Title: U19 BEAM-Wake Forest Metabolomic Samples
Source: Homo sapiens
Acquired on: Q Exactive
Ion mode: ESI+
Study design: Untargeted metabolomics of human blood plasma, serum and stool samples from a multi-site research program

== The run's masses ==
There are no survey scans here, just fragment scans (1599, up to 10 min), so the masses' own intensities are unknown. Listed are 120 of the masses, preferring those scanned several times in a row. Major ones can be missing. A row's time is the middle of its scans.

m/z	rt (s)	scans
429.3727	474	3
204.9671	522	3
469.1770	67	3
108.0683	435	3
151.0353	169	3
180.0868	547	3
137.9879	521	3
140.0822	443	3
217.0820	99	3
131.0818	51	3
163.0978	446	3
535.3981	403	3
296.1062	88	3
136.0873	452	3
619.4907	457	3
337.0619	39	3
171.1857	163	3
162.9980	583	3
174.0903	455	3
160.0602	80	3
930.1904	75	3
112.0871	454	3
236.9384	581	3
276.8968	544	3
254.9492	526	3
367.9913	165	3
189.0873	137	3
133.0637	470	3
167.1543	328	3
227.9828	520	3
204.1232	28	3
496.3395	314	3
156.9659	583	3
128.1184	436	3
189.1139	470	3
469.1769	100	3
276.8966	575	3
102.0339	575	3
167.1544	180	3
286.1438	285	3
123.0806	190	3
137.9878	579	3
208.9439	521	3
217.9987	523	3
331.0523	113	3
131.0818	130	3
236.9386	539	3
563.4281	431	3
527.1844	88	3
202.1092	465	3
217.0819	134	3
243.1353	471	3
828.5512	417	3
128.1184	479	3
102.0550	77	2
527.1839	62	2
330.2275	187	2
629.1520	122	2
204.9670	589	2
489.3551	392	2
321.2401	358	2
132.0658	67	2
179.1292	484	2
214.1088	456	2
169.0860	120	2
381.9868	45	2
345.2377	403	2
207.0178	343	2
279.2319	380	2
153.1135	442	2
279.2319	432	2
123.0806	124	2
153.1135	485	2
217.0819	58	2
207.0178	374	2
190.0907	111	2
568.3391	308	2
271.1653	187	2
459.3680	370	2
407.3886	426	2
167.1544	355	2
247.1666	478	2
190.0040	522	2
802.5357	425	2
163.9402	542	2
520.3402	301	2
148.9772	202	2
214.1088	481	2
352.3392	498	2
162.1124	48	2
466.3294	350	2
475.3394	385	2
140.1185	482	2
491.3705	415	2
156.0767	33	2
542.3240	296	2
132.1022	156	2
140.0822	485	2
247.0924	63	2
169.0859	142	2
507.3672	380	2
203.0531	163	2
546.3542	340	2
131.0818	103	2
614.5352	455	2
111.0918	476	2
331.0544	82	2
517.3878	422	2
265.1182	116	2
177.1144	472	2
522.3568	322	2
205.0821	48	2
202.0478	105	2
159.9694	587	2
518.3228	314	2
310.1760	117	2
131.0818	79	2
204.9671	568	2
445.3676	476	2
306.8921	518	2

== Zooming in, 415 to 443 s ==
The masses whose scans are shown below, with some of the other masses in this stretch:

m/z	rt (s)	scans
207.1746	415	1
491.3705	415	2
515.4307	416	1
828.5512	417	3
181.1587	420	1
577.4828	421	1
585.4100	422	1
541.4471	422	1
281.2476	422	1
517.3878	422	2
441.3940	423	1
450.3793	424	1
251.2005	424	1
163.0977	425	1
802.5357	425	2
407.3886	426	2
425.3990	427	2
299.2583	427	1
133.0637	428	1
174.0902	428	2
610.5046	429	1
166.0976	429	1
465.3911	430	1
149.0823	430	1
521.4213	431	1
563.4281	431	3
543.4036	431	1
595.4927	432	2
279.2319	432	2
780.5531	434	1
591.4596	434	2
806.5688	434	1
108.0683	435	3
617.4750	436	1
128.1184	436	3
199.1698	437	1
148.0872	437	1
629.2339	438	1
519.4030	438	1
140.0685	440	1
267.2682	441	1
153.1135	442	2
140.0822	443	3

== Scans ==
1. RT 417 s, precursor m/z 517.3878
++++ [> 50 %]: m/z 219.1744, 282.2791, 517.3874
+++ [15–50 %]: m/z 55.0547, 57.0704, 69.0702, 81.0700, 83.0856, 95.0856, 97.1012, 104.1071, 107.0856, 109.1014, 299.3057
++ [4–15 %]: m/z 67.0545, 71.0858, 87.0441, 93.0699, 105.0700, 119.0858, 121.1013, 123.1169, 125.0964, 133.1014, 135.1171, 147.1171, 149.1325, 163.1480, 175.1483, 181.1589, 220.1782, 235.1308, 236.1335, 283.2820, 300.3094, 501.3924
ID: Ion formula probably C32H53O5+. This scan alone may not settle the call. (p = 0.87).
Peak assignments: 55.0547 C4H7+; 57.0704 C4H9+; 67.0545 C5H7+; 69.0702 C5H9+; 71.0858 C5H11+; 81.0700 C6H9+; 83.0856 C6H11+; 87.0441 C4H7O2+; 93.0699 C7H9+; 95.0856 C7H11+; 97.1012 C7H13+; 105.0700 C8H9+; 107.0856 C8H11+; 109.1014 C8H13+; 119.0858 C9H11+; 121.1013 C9H13+; 123.1169 C9H15+; 125.0964 C8H13O+; 133.1014 C10H13+; 135.1171 C10H15+; 147.1171 C11H15+; 149.1325 C11H17+; 163.1480 C12H19+; 175.1483 C13H19+; 181.1589 C12H21O+; 219.1744 C15H23O+; 517.3874 precursor

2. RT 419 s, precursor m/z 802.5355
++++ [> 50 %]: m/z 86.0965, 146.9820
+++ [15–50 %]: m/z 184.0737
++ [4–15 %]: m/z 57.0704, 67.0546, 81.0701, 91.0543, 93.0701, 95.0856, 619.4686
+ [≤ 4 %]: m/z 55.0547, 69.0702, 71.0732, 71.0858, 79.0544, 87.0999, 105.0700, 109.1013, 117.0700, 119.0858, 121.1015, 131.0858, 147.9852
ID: The ion is C44H78NNaO8P+. (p = 0.97). Class: Glycerophospholipids.
Peak assignments: 57.0704 C4H9+; 67.0546 C5H7+; 81.0701 C6H9+; 86.0965 C5H12N+; 91.0543 C7H7+; 93.0701 C7H9+; 95.0856 C7H11+; 146.9820 C2H5NaO4P+

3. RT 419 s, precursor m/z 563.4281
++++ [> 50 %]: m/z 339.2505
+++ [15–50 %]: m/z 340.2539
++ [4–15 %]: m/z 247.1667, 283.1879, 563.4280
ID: Ion formula probably C32H60NaO6+. (p = 0.59).
Peak assignments: 247.1667 C14H24NaO2+; 283.1879 C14H28NaO4+; 339.2505 C18H36NaO4+; 563.4280 precursor

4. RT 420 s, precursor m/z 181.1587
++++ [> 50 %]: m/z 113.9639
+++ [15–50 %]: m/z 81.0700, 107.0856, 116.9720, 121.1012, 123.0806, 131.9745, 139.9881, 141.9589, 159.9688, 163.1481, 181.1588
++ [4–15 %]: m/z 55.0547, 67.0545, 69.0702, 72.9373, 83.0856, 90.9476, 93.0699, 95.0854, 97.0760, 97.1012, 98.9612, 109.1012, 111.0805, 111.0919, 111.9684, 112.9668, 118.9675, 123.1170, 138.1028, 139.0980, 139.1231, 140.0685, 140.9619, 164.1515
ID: Ion formula probably C12H21O+. Much of the strong signal is not assigned to this ion.

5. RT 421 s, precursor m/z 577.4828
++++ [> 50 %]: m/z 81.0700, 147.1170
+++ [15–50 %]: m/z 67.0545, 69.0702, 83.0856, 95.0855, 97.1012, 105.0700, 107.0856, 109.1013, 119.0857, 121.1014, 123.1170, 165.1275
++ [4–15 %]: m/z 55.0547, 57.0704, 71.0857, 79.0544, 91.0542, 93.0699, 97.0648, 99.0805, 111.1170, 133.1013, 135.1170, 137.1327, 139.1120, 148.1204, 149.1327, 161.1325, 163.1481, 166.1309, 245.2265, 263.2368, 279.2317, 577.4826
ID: Level 4: C36H65O5+.
Peak assignments: 55.0547 C4H7+; 57.0704 C4H9+; 67.0545 C5H7+; 69.0702 C5H9+; 71.0857 C5H11+; 79.0544 C6H7+; 81.0700 C6H9+; 83.0856 C6H11+; 91.0542 C7H7+; 93.0699 C7H9+; 95.0855 C7H11+; 97.0648 C6H9O+; 97.1012 C7H13+; 99.0805 C6H11O+; 105.0700 C8H9+; 107.0856 C8H11+; 109.1013 C8H13+; 111.1170 C8H15+; 119.0857 C9H11+; 121.1014 C9H13+; 123.1170 C9H15+; 133.1013 C10H13+; 135.1170 C10H15+; 137.1327 C10H17+; 139.1120 C9H15O+; 147.1170 C11H15+; 149.1327 C11H17+; 161.1325 C12H17+; 163.1481 C12H19+; 165.1275 C11H17O+; 245.2265 C18H29+; 263.2368 C18H31O+; 279.2317 C18H31O2+; 577.4826 precursor

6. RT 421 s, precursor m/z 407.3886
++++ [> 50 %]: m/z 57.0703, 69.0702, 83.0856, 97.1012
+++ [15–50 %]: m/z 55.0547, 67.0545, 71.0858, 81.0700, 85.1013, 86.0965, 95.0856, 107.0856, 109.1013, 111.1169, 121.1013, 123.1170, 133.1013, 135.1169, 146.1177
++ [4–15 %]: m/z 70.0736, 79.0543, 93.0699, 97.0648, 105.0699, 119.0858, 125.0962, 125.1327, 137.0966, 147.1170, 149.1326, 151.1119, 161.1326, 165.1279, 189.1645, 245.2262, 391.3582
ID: By mass alone: 165.1279 C11H17O+, 161.1326 C12H17+, 151.1119 C10H15O+, 149.1326 C11H17+, 147.1170 C11H15+, 146.1177 C7H16NO2+, 137.0966 C9H13O+, 135.1169 C10H15+, 133.1013 C10H13+, 125.1327 C9H17+, 125.0962 C8H13O+, 123.1170 C9H15+, 121.1013 C9H13+, 119.0858 C9H11+, 111.1169 C8H15+, 109.1013 C8H13+, 107.0856 C8H11+, 105.0699 C8H9+, 97.1012 C7H13+, 97.0648 C6H9O+, 95.0856 C7H11+, 93.0699 C7H9+, 86.0965 C5H12N+, 85.1013 C6H13+, 83.0856 C6H11+, 81.0700 C6H9+, 79.0543 C6H7+, 71.0858 C5H11+, 69.0702 C5H9+, 67.0545 C5H7+, 57.0703 C4H9+, 55.0547 C4H7+.

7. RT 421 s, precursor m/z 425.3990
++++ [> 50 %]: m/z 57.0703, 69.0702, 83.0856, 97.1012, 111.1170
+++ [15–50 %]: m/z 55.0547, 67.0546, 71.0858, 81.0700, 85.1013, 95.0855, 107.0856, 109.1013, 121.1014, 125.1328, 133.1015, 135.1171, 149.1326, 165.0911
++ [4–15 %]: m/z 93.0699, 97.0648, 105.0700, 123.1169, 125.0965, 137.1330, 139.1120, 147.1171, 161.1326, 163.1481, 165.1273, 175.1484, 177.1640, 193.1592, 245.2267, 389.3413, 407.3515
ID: C27H53O3+; most likely C27H52O3 as [M+H]+. No structure assigned. (p = 0.77).
Peak assignments: 55.0547 C4H7+; 57.0703 C4H9+; 67.0546 C5H7+; 69.0702 C5H9+; 71.0858 C5H11+; 81.0700 C6H9+; 83.0856 C6H11+; 85.1013 C6H13+; 93.0699 C7H9+; 95.0855 C7H11+; 97.0648 C6H9O+; 97.1012 C7H13+; 105.0700 C8H9+; 107.0856 C8H11+; 109.1013 C8H13+; 111.1170 C8H15+; 121.1014 C9H13+; 123.1169 C9H15+; 125.0965 C8H13O+; 125.1328 C9H17+; 133.1015 C10H13+; 135.1171 C10H15+; 137.1330 C10H17+; 139.1120 C9H15O+; 147.1171 C11H15+; 149.1326 C11H17+; 161.1326 C12H17+; 163.1481 C12H19+; 165.1273 C11H17O+; 175.1484 C13H19+; 177.1640 C13H21+; 193.1592 C13H21O+

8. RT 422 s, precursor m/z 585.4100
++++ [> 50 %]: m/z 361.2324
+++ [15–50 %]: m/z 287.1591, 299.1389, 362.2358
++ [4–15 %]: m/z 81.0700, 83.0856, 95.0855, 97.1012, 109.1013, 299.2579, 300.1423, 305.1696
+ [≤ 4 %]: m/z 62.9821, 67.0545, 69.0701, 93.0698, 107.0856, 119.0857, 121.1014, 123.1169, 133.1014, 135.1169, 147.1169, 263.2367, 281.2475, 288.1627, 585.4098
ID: Ion formula probably C31H57N2O8+. This scan alone may not settle the call.

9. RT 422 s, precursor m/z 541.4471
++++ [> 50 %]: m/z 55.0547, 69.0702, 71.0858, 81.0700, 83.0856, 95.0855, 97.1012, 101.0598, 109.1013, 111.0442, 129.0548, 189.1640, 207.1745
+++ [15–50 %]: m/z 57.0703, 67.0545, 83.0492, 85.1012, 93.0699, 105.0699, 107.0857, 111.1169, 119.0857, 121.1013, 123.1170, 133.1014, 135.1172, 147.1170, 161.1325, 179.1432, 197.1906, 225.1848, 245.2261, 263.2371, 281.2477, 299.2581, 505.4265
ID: Ion formula probably C32H61O6+. This ion alone may not settle the call. (p = 0.74).
Peak assignments: 55.0547 C4H7+; 57.0703 C4H9+; 67.0545 C5H7+; 69.0702 C5H9+; 71.0858 C5H11+; 81.0700 C6H9+; 83.0492 C5H7O+; 83.0856 C6H11+; 85.1012 C6H13+; 93.0699 C7H9+; 95.0855 C7H11+; 97.1012 C7H13+; 101.0598 C5H9O2+; 105.0699 C8H9+; 107.0857 C8H11+; 109.1013 C8H13+; 111.0442 C6H7O2+; 111.1169 C8H15+; 119.0857 C9H11+; 121.1013 C9H13+; 123.1170 C9H15+; 129.0548 C6H9O3+; 133.1014 C10H13+; 135.1172 C10H15+; 147.1170 C11H15+; 161.1325 C12H17+; 179.1432 C12H19O+; 189.1640 C14H21+; 197.1906 C13H25O+; 207.1745 C14H23O+; 225.1848 C14H25O2+; 245.2261 C18H29+; 263.2371 C18H31O+; 281.2477 C18H33O2+; 299.2581 C18H35O3+; 505.4265 C32H57O4+ loss of 2 H2O

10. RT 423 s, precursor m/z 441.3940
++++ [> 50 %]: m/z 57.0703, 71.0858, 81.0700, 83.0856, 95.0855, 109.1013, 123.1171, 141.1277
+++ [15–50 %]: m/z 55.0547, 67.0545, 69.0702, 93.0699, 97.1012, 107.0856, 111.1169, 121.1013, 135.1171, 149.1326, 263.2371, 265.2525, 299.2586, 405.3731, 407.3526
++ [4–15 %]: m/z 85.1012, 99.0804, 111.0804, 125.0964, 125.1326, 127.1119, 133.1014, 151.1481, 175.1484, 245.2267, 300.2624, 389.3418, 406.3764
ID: C27H53O4+; most likely C27H52O4 as [M+H]+. No structure assigned. (p = 0.92).
Peak assignments: 55.0547 C4H7+; 57.0703 C4H9+; 67.0545 C5H7+; 69.0702 C5H9+; 71.0858 C5H11+; 81.0700 C6H9+; 83.0856 C6H11+; 85.1012 C6H13+; 93.0699 C7H9+; 95.0855 C7H11+; 97.1012 C7H13+; 99.0804 C6H11O+; 107.0856 C8H11+; 109.1013 C8H13+; 111.0804 C7H11O+; 111.1169 C8H15+; 121.1013 C9H13+; 123.1171 C9H15+; 125.0964 C8H13O+; 125.1326 C9H17+; 127.1119 C8H15O+; 133.1014 C10H13+; 135.1171 C10H15+; 141.1277 C9H17O+; 149.1326 C11H17+; 151.1481 C11H19+; 175.1484 C13H19+; 265.2525 C18H33O+; 299.2586 C18H35O3+; 389.3418 C26H45O2+; 405.3731 C27H49O2+ loss of 2 H2O; 407.3526 C26H47O3+

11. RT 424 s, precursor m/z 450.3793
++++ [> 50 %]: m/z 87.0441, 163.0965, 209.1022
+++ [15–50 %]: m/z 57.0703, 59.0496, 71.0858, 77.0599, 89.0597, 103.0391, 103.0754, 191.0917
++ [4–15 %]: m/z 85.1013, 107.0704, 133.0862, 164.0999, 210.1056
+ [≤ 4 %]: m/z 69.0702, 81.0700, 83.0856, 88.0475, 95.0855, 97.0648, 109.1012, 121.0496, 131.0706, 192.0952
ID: C24H52NO6+; most likely C24H48O6 as [M+NH4]+. No structure assigned. (p = 0.96).
Peak assignments: 57.0703 C4H9+; 59.0496 C3H7O+; 71.0858 C5H11+; 77.0599 C3H9O2+; 85.1013 C6H13+; 87.0441 C4H7O2+; 103.0391 C4H7O3+; 103.0754 C5H11O2+; 107.0704 C4H11O3+; 163.0965 C7H15O4+; 191.0917 C8H15O5+; 209.1022 C8H17O6+
Candidates for C24H48O6 [M+NH4]+, with the chance of each: 0.28 2-[2-[2-(2-hexadecoxyethoxy)ethoxy]ethoxy]acetic acid, CCCCCCCCCCCCCCCCOCCOCCOCCOCC(=O)O; 0.04 CCCCCCCCCCCCCCCCOC(=O)COCCOCCOCCO (in silico); 0.68 none of these

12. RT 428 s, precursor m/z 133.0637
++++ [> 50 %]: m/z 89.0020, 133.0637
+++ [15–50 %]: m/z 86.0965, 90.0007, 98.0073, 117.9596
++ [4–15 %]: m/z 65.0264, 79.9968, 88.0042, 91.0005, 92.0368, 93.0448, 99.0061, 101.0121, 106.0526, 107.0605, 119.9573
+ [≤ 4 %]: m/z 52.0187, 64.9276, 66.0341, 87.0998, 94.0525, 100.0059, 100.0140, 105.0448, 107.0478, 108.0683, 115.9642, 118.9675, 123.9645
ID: By mass alone: 93.0448 C5H5N2+, 86.0965 C5H12N+.

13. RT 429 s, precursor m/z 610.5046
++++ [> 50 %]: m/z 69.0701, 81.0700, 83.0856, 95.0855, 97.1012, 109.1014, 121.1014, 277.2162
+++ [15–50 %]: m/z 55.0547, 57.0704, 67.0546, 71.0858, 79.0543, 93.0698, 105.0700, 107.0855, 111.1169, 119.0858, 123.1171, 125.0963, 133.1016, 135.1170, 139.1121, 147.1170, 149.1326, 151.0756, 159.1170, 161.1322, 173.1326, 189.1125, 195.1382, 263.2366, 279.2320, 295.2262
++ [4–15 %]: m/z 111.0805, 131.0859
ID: A weak lead: FA 36:4;O4, C36H64O6, [M+NH4]+. (p = 0.51).
Peak assignments: 55.0547 C4H7+; 57.0704 C4H9+; 67.0546 C5H7+; 69.0701 C5H9+; 71.0858 C5H11+; 79.0543 C6H7+; 81.0700 C6H9+; 83.0856 C6H11+; 93.0698 C7H9+; 95.0855 C7H11+; 97.1012 C7H13+; 105.0700 C8H9+; 107.0855 C8H11+; 109.1014 C8H13+; 111.0805 C7H11O+; 111.1169 C8H15+; 119.0858 C9H11+; 121.1014 C9H13+; 123.1171 C9H15+; 125.0963 C8H13O+; 131.0859 C10H11+; 133.1016 C10H13+; 135.1170 C10H15+; 139.1121 C9H15O+; 147.1170 C11H15+; 149.1326 C11H17+; 151.0756 C9H11O2+; 159.1170 C12H15+; 161.1322 C12H17+; 173.1326 C13H17+; 189.1125 C9H17O4+; 195.1382 C12H19O2+; 263.2366 C18H31O+; 277.2162 C18H29O2+; 279.2320 C18H31O2+; 295.2262 C18H31O3+

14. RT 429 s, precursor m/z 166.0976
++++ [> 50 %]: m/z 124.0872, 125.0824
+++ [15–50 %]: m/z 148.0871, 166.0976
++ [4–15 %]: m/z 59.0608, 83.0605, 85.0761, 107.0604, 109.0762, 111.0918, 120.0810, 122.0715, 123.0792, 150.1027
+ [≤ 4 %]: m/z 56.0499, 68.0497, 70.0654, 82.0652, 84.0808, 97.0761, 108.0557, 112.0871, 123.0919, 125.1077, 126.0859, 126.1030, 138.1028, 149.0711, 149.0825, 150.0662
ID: C8H12N3O+; most likely C8H11N3O as [M+H]+. No structure assigned. (p = 0.87).
Peak assignments: 59.0608 C2H7N2+; 83.0605 C4H7N2+ loss of C4H5NO; 85.0761 C4H9N2+ loss of C4H3NO; 107.0604 C6H7N2+ loss of C2H5NO; 109.0762 C6H9N2+ loss of C2H3NO; 111.0918 C6H11N2+ loss of C2HNO; 122.0715 C6H8N3+ loss of C2H4O; 124.0872 C6H10N3+ loss of C2H2O; 148.0871 C8H10N3+ loss of H2O; 166.0976 precursor
Candidates for C8H11N3O [M+H]+, with the chance of each: 0.09 N-(2,5-dimethylpyrimidin-4-yl)acetamide, CC(=O)Nc1nc(C)ncc1C (in silico); 0.04 CC(=O)Nc1cnc(C)nc1C (in silico); 0.04 CC(=O)Nc1nc(C)cnc1C (in silico); 0.83 none of these

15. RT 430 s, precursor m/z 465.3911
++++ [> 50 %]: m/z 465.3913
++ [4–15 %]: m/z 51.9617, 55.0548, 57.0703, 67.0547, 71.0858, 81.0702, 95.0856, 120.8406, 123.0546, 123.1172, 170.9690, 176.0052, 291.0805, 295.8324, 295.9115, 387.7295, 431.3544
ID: The ion is C27H54NaO4+. This ion alone may not settle the call.

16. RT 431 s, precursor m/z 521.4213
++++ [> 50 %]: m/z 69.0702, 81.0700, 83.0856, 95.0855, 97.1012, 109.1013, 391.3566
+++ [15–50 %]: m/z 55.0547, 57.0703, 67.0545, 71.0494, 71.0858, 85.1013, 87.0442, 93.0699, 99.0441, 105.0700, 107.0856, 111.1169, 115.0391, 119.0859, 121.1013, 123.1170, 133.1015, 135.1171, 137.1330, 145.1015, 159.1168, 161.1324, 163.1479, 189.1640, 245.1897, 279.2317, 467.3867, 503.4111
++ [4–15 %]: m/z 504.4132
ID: Best formula C32H56O5 as [M+H]+; not identified further.
Peak assignments: 55.0547 C4H7+; 57.0703 C4H9+; 67.0545 C5H7+; 69.0702 C5H9+; 71.0494 C4H7O+; 71.0858 C5H11+; 81.0700 C6H9+; 83.0856 C6H11+; 85.1013 C6H13+; 87.0442 C4H7O2+; 93.0699 C7H9+; 95.0855 C7H11+; 97.1012 C7H13+; 99.0441 C5H7O2+; 105.0700 C8H9+; 107.0856 C8H11+; 109.1013 C8H13+; 111.1169 C8H15+; 115.0391 C5H7O3+; 119.0859 C9H11+; 121.1013 C9H13+; 123.1170 C9H15+; 133.1015 C10H13+; 135.1171 C10H15+; 137.1330 C10H17+; 145.1015 C11H13+; 159.1168 C12H15+; 161.1324 C12H17+; 163.1479 C12H19+; 189.1640 C14H21+; 245.1897 C17H25O+; 279.2317 C18H31O2+; 391.3566 C26H47O2+; 503.4111 C32H55O4+ loss of H2O

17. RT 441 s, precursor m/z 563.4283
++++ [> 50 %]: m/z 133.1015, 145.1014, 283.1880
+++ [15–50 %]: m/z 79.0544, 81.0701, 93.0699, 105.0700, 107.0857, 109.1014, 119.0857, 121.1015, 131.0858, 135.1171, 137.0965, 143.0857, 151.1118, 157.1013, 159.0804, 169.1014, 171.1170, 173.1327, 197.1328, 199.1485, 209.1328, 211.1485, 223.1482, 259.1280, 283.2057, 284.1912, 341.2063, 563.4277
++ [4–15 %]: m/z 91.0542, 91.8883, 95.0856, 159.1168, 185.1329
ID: By mass alone: 173.1327 C13H17+, 171.1170 C13H15+, 169.1014 C13H13+, 159.1168 C12H15+, 157.1013 C12H13+, 151.1118 C10H15O+, 145.1014 C11H13+, 143.0857 C11H11+, 137.0965 C9H13O+, 135.1171 C10H15+, 133.1015 C10H13+, 131.0858 C10H11+, 121.1015 C9H13+, 119.0857 C9H11+, 109.1014 C8H13+, 107.0857 C8H11+, 105.0700 C8H9+, 95.0856 C7H11+, 93.0699 C7H9+, 91.0542 C7H7+, 81.0701 C6H9+, 79.0544 C6H7+.

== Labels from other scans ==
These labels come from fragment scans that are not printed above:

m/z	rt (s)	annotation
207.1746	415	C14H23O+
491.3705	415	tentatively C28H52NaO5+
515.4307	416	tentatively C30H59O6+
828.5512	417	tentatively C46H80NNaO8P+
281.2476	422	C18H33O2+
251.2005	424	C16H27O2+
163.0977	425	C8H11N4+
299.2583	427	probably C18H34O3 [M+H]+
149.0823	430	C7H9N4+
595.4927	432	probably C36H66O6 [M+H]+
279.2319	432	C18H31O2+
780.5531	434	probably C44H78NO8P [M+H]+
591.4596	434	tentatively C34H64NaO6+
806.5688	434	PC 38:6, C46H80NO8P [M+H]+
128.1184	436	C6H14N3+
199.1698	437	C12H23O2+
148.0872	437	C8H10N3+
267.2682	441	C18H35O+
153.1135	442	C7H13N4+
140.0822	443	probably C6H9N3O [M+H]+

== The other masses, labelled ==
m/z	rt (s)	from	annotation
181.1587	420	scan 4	tentatively C12H21O+ (the spectrum may be mixed)
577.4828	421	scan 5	C36H65O5+
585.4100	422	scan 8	tentatively C31H57N2O8+
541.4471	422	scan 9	tentatively C32H61O6+
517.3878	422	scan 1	tentatively C32H53O5+
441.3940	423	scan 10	probably C27H52O4 [M+H]+
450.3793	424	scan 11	probably C24H48O6 [M+NH4]+
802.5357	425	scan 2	C44H78NNaO8P+
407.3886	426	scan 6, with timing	probably [M+H-H2O]+ of the molecule that gives 425.3990 (C27H52O3)
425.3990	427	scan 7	probably C27H52O3 [M+H]+
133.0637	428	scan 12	unassigned
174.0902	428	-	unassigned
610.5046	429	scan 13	tentatively FA 36:4;O4, C36H64O6 [M+NH4]+
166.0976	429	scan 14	probably C8H11N3O [M+H]+
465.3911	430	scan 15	probably C27H54NaO4+
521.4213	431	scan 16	probably C32H56O5 [M+H]+
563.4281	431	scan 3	tentatively C32H60NaO6+
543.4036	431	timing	probably [M+Na]+ of the molecule that gives 521.4213 (C32H56O5)
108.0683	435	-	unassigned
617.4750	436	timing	probably [M+Na]+ of the molecule that gives 595.4927 (C36H66O6)
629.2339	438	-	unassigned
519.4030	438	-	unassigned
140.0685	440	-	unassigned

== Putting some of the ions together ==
- At 427 s, 2 masses probably come from one molecule, C27H52O3: 425.3990 [M+H]+ and 407.3886 [M+H-H2O]+.
- At 431 s, 2 masses probably come from one molecule, C32H56O5: 521.4213 [M+H]+ and 543.4036 [M+Na]+.
- At 432 s, 2 masses probably come from one molecule, C36H66O6: 595.4927 [M+H]+ and 617.4750 [M+Na]+.